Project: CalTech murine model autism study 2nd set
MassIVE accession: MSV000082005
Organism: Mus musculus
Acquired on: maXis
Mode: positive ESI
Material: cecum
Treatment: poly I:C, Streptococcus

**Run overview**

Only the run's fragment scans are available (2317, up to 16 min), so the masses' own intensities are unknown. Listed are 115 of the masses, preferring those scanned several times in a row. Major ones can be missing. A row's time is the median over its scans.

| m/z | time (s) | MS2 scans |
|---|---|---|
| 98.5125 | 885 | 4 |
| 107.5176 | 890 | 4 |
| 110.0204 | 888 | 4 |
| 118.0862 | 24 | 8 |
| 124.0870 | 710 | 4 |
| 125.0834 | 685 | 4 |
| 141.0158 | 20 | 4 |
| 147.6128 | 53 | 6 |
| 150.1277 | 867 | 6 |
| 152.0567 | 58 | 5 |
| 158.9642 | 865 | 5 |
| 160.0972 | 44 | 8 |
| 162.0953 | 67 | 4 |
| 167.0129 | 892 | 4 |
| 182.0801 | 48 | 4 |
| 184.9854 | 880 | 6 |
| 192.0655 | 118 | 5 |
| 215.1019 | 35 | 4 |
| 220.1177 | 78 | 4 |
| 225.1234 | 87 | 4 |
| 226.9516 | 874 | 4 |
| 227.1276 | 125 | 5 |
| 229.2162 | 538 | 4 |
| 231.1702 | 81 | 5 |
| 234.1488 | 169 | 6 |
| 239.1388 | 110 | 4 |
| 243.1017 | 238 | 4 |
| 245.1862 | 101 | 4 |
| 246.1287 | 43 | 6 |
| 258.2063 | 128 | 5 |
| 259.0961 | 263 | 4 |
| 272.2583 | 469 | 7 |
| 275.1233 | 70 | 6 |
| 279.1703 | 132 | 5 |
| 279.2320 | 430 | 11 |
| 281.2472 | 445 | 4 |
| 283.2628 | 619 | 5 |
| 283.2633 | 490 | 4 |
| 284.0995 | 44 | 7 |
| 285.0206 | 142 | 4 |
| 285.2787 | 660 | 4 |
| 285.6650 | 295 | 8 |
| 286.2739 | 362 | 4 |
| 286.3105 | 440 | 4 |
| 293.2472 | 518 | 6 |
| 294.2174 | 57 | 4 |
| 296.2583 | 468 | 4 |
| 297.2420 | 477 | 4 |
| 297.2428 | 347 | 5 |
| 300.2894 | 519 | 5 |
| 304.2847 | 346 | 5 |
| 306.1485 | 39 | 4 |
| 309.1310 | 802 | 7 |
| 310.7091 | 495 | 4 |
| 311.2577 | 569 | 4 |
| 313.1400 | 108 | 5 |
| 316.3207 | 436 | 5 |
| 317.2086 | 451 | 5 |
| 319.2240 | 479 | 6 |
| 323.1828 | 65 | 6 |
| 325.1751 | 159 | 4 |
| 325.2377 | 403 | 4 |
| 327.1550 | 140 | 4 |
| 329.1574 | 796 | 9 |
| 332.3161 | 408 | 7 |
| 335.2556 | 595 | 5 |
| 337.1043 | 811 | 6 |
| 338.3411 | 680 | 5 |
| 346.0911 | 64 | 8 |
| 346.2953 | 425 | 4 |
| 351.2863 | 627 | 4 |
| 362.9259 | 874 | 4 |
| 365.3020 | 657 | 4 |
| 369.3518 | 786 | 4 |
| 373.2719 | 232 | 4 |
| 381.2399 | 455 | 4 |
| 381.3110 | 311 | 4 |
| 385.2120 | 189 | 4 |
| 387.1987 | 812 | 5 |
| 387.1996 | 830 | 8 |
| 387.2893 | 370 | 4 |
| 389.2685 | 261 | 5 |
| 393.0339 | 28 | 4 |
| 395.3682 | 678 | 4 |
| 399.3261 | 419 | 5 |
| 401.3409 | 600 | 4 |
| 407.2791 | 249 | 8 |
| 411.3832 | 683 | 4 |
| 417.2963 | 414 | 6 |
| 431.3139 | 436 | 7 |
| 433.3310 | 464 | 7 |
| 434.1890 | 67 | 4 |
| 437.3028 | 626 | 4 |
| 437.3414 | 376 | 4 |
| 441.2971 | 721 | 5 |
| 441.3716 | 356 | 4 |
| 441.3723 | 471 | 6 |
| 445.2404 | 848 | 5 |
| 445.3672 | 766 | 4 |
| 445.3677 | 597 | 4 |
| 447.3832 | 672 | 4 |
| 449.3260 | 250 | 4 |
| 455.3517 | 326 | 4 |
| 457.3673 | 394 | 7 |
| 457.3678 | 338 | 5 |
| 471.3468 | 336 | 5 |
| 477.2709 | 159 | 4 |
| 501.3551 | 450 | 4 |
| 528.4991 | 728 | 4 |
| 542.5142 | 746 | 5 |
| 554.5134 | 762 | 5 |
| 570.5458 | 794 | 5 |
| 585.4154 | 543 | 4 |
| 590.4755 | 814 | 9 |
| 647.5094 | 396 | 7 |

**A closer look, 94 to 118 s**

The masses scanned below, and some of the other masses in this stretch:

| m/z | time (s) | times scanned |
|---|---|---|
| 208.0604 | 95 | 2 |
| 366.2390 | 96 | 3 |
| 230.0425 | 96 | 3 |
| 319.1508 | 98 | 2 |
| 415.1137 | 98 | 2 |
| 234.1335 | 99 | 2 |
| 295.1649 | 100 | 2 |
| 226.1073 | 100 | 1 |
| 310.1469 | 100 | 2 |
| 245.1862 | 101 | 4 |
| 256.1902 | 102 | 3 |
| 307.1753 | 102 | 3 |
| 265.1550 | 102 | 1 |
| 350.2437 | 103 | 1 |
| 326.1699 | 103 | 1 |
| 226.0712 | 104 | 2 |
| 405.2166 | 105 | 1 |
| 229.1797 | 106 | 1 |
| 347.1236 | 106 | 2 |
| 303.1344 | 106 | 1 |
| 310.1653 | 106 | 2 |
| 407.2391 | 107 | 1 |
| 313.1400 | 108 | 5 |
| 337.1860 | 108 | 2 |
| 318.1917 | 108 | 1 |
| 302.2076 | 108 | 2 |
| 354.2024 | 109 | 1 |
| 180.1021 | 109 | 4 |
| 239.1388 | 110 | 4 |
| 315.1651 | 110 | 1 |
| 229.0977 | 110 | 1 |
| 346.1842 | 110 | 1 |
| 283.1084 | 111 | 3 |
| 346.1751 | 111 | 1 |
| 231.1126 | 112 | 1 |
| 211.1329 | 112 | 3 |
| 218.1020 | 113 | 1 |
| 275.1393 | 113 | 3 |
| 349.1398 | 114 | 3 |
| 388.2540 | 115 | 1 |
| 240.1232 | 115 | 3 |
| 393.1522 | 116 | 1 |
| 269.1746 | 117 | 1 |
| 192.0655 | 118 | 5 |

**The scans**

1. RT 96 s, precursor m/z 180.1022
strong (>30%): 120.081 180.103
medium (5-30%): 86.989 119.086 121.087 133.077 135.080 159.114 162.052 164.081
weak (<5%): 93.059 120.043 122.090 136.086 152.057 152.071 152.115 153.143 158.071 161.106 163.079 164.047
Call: Likely formula C10H13NO2 ([M+H]+, ion C10H14NO2+). Confidence 0.97.
Peak formulas, by exact mass: 119.086: C9H11+ (loss of CH3NO2); 120.081: C8H10N+ (loss of C2H4O2); 135.080: C9H11O+ (loss of CH3NO); 180.103: C10H14NO2+ (precursor)
Possible structures for C10H13NO2 [M+H]+ (probability): 0.13 Methyl l-phenylalaninate, COC(=O)C(N)Cc1ccccc1; 0.87 something else

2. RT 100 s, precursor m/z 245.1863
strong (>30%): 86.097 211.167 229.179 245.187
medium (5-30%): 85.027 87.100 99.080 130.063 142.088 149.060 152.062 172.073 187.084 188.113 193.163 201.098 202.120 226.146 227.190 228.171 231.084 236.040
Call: Ion formula probably C12H25N2O3+. Some main peaks are unassigned, so the spectrum may be mixed.

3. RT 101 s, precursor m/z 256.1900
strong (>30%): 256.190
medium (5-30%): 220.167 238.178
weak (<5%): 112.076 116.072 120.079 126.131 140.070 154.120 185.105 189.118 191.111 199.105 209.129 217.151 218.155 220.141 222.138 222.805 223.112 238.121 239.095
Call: Ion formula probably C14H26NO3+.

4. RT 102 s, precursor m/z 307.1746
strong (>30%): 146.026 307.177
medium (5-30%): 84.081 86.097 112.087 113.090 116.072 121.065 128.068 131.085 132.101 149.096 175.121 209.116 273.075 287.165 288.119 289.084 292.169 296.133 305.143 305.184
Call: Small ions: 86.097 C5H12N+, 84.081 C5H10N+. No formula scored well. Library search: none.

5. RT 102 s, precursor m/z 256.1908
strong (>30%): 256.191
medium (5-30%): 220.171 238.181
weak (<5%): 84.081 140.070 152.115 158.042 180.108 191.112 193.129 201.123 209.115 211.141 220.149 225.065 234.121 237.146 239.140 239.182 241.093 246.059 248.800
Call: Likely formula C14H25NO3 ([M+H]+, ion C14H26NO3+). Confidence 0.83.
Peak formulas, by exact mass: 84.081: C5H10N+; 140.070: C7H10NO2+; 220.171: C14H22NO+ (loss of 2 H2O); 238.181: C14H24NO2+ (loss of H2O); 256.191: C14H26NO3+ (precursor)

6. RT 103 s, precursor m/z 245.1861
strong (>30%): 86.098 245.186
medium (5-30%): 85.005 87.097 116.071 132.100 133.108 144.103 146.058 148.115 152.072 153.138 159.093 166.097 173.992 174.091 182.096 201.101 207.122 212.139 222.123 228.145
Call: Likely formula C12H24N2O3 ([M+H]+, ion C12H25N2O3+). Confidence 0.89.
Peak formulas, by exact mass: 86.098: C5H12N+; 116.071: C5H10NO2+; 144.103: C7H14NO2+; 153.138: C9H17N2+ (loss of C3H8O3); 245.186: C12H25N2O3+ (precursor)
Possible structures for C12H24N2O3 [M+H]+ (probability): 0.10 Leucylleucine, CC(C)CC(N)C(=O)NC(CC(C)C)C(=O)O; 0.08 H-Leu-Ile-OH, CCC(C)C(NC(=O)C(N)CC(C)C)C(=O)O; 0.82 something else

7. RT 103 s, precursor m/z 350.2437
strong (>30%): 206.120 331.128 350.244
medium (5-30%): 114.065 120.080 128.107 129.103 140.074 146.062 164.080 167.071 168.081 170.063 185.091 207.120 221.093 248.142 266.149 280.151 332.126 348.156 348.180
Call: Small ions: 129.103 C6H13N2O+, 114.065 C4H8N3O+. No formula scored well. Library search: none.

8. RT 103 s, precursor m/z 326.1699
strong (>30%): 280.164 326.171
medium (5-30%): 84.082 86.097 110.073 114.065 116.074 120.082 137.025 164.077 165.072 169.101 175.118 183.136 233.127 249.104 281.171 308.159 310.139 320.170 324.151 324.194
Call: Mass differences fit CH2O2 to 280.164. Small ions: 169.101 C13H13+, 120.082 C8H10N+, 114.065 C4H8N3O+, 86.097 C5H12N+. No formula scored well. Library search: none.

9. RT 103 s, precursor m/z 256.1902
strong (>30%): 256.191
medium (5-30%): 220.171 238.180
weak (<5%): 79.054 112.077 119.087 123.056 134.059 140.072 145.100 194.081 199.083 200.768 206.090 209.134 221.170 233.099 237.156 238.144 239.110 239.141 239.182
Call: Likely formula C14H25NO3 ([M+H]+, ion C14H26NO3+). Confidence 0.79.
Peak formulas, by exact mass: 79.054: C6H7+; 112.077: C6H10NO+; 134.059: C8H8NO+; 220.171: C14H22NO+ (loss of 2 H2O); 238.180: C14H24NO2+ (loss of H2O); 256.191: C14H26NO3+ (precursor)

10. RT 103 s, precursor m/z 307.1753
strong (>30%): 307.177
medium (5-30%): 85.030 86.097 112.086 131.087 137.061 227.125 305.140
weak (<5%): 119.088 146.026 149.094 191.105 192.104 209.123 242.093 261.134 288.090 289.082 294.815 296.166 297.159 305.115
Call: Mass differences fit C2H6O to 261.134. Small ions: 137.061 C8H9O2+, 131.087 C10H11+, 86.097 C5H12N+, 85.030 C4H5O2+. No formula scored well. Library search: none.

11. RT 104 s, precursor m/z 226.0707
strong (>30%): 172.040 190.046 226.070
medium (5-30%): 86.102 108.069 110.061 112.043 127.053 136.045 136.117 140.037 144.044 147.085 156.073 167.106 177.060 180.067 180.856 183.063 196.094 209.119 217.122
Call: Ion formula probably C10H12NO5+.

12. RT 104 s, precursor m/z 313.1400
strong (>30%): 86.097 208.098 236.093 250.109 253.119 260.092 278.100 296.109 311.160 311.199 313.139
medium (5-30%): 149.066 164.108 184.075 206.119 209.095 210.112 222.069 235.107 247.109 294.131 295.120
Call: Ion formula probably C14H21N2O6+. This scan alone may not settle the call. Confidence 0.79.
Peak formulas, by exact mass: 86.097: C5H12N+; 164.108: C10H14NO+; 184.075: C12H10NO+; 206.119: C12H16NO2+; 208.098: C11H14NO3+; 210.112: C11H16NO3+; 235.107: C12H15N2O3+ (loss of C2H6O3); 236.093: C12H14NO4+ (loss of C2H7NO2); 247.109: C13H15N2O3+; 250.109: C13H16NO4+ (loss of CH5NO2); 253.119: C12H17N2O4+ (loss of C2H4O2); 260.092: C14H14NO4+ (loss of 2 H2O + NH3); 313.139: C14H21N2O6+ (precursor)

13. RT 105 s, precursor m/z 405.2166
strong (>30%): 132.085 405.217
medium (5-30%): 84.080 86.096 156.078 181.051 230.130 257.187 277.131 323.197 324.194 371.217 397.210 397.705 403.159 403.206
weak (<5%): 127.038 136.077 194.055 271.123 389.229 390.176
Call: Small ions: 86.096 C5H12N+, 84.080 C5H10N+. No formula scored well. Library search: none.

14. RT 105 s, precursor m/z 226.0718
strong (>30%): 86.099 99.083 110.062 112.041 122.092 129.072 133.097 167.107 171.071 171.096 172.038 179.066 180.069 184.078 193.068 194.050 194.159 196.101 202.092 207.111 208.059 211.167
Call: Ion formula probably C10H12NO5+. This scan alone may not settle the call. Some main peaks are unassigned, so the spectrum may be mixed.

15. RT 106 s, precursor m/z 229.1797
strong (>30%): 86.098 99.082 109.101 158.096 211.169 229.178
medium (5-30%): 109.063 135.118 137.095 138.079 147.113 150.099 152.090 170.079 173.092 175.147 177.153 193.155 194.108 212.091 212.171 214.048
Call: Mass differences fit H2O to 211.169, 3 H2O to 175.147. Small ions: 109.101 C8H13+, 99.082 C6H11O+. No formula scored well. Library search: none.

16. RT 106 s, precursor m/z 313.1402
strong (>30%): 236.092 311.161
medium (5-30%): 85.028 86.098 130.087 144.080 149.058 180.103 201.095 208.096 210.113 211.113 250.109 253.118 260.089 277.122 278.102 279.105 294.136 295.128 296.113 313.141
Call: Ion formula probably C14H21N2O6+. This scan alone may not settle the call.

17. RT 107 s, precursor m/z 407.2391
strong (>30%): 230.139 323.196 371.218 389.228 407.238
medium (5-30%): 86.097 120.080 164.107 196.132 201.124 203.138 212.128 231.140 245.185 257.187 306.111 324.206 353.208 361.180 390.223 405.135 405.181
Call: Ion formula probably C18H35N2O8+. Confidence 0.70.
Peak formulas, by exact mass: 86.097: C5H12N+; 120.080: C8H10N+; 164.107: C10H14NO+; 196.132: C11H18NO2+; 201.124: C9H17N2O3+; 203.138: C9H19N2O3+; 212.128: C11H18NO3+; 230.139: C11H20NO4+; 245.185: C12H25N2O3+; 257.187: C13H25N2O3+; 323.196: C17H27N2O4+; 324.206: C17H28N2O4+•; 353.208: C18H29N2O5+ (loss of 3 H2O); 371.218: C18H31N2O6+ (loss of 2 H2O); 389.228: C18H33N2O7+ (loss of H2O); 407.238: C18H35N2O8+ (precursor)

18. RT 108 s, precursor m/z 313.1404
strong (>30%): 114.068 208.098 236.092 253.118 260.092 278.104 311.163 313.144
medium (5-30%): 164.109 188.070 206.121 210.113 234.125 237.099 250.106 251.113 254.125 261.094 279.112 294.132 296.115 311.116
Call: Ion formula probably C14H21N2O6+. Confidence 0.80.
Peak formulas, by exact mass: 188.070: C11H10NO2+; 208.098: C11H14NO3+; 210.113: C11H16NO3+; 236.092: C12H14NO4+ (loss of C2H7NO2); 237.099: C12H15NO4+•; 250.106: C13H16NO4+ (loss of CH5NO2); 253.118: C12H17N2O4+ (loss of C2H4O2); 254.125: C12H18N2O4+•; 260.092: C14H14NO4+ (loss of 2 H2O + NH3); 278.104: C14H16NO5+ (loss of H2O + NH3); 279.112: C14H17NO5+•; 296.115: C14H18NO6+ (loss of NH3)

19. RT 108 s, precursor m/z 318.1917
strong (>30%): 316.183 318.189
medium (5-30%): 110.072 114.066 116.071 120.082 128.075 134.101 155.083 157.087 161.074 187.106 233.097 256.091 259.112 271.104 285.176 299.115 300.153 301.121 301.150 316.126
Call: Ion formula probably C15H28NO6+. The call may need more than this one scan.

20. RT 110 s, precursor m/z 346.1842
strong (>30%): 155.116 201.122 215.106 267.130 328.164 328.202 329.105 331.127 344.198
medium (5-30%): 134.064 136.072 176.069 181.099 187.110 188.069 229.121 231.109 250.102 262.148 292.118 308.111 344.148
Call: No formula scored well. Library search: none.

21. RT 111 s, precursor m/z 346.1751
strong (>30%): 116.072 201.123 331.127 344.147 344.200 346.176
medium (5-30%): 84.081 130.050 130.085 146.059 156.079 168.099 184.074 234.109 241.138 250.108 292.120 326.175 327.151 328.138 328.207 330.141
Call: Small ions: 130.050 C5H8NO3+, 116.072 C5H10NO2+, 84.081 C5H10N+. No formula scored well. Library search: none.

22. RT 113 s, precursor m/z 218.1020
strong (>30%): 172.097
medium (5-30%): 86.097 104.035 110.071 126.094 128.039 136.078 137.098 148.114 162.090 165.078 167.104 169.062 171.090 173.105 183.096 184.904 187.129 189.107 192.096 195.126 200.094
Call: Likely formula C9H15NO5 ([M+H]+, ion C9H16NO5+). Confidence 0.77. Class: Carboxylic acids and derivatives.
Peak formulas, by exact mass: 86.097: C5H12N+; 104.035: C3H6NO3+; 172.097: C8H14NO3+ (loss of CH2O2)

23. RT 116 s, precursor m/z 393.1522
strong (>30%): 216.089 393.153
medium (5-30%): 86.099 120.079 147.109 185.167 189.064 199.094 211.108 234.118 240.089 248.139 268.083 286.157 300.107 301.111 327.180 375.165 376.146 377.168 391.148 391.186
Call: Composition C16H21N6O6+; not identified further. This scan alone may not settle the call.

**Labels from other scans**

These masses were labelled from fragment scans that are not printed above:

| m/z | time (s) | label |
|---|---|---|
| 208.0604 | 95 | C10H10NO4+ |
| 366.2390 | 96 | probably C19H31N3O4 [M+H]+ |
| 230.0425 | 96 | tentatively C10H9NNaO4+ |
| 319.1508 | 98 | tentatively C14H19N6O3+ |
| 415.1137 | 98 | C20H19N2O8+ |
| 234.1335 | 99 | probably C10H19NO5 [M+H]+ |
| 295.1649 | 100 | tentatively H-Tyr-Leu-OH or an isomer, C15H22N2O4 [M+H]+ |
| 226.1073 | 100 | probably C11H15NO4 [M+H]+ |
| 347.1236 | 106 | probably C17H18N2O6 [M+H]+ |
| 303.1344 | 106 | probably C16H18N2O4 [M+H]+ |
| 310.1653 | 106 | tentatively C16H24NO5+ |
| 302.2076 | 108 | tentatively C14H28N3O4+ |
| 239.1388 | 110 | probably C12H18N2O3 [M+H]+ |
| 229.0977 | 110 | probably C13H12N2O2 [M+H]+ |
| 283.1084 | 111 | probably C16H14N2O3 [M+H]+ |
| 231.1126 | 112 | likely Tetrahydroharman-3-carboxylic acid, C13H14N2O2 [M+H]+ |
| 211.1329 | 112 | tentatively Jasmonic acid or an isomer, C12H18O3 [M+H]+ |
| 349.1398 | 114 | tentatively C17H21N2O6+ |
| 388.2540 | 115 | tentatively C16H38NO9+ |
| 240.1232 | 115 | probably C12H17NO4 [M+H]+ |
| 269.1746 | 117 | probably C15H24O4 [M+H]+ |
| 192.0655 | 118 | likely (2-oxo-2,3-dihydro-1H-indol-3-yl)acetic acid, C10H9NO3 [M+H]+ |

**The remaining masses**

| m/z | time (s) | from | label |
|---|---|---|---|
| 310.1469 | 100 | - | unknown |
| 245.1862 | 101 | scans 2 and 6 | probably C12H24N2O3 [M+H]+ |
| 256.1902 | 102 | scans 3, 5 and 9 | probably C14H25NO3 [M+H]+ |
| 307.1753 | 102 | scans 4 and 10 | unknown |
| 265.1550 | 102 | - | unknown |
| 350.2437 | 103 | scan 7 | unknown |
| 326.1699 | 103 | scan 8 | unknown |
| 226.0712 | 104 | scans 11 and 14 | tentatively C10H12NO5+ |
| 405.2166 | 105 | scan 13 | unknown |
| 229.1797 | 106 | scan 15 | unknown |
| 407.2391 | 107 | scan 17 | tentatively C18H35N2O8+ |
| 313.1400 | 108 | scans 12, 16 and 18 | tentatively C14H21N2O6+ |
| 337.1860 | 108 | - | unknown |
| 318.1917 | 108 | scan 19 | tentatively C15H28NO6+ |
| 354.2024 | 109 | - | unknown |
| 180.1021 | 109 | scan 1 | probably C10H13NO2 [M+H]+ |
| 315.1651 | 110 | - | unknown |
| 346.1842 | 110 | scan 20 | unknown |
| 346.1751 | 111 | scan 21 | unknown |
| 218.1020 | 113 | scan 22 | probably C9H15NO5 [M+H]+ |
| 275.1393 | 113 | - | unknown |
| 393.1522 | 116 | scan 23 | probably C16H21N6O6+ |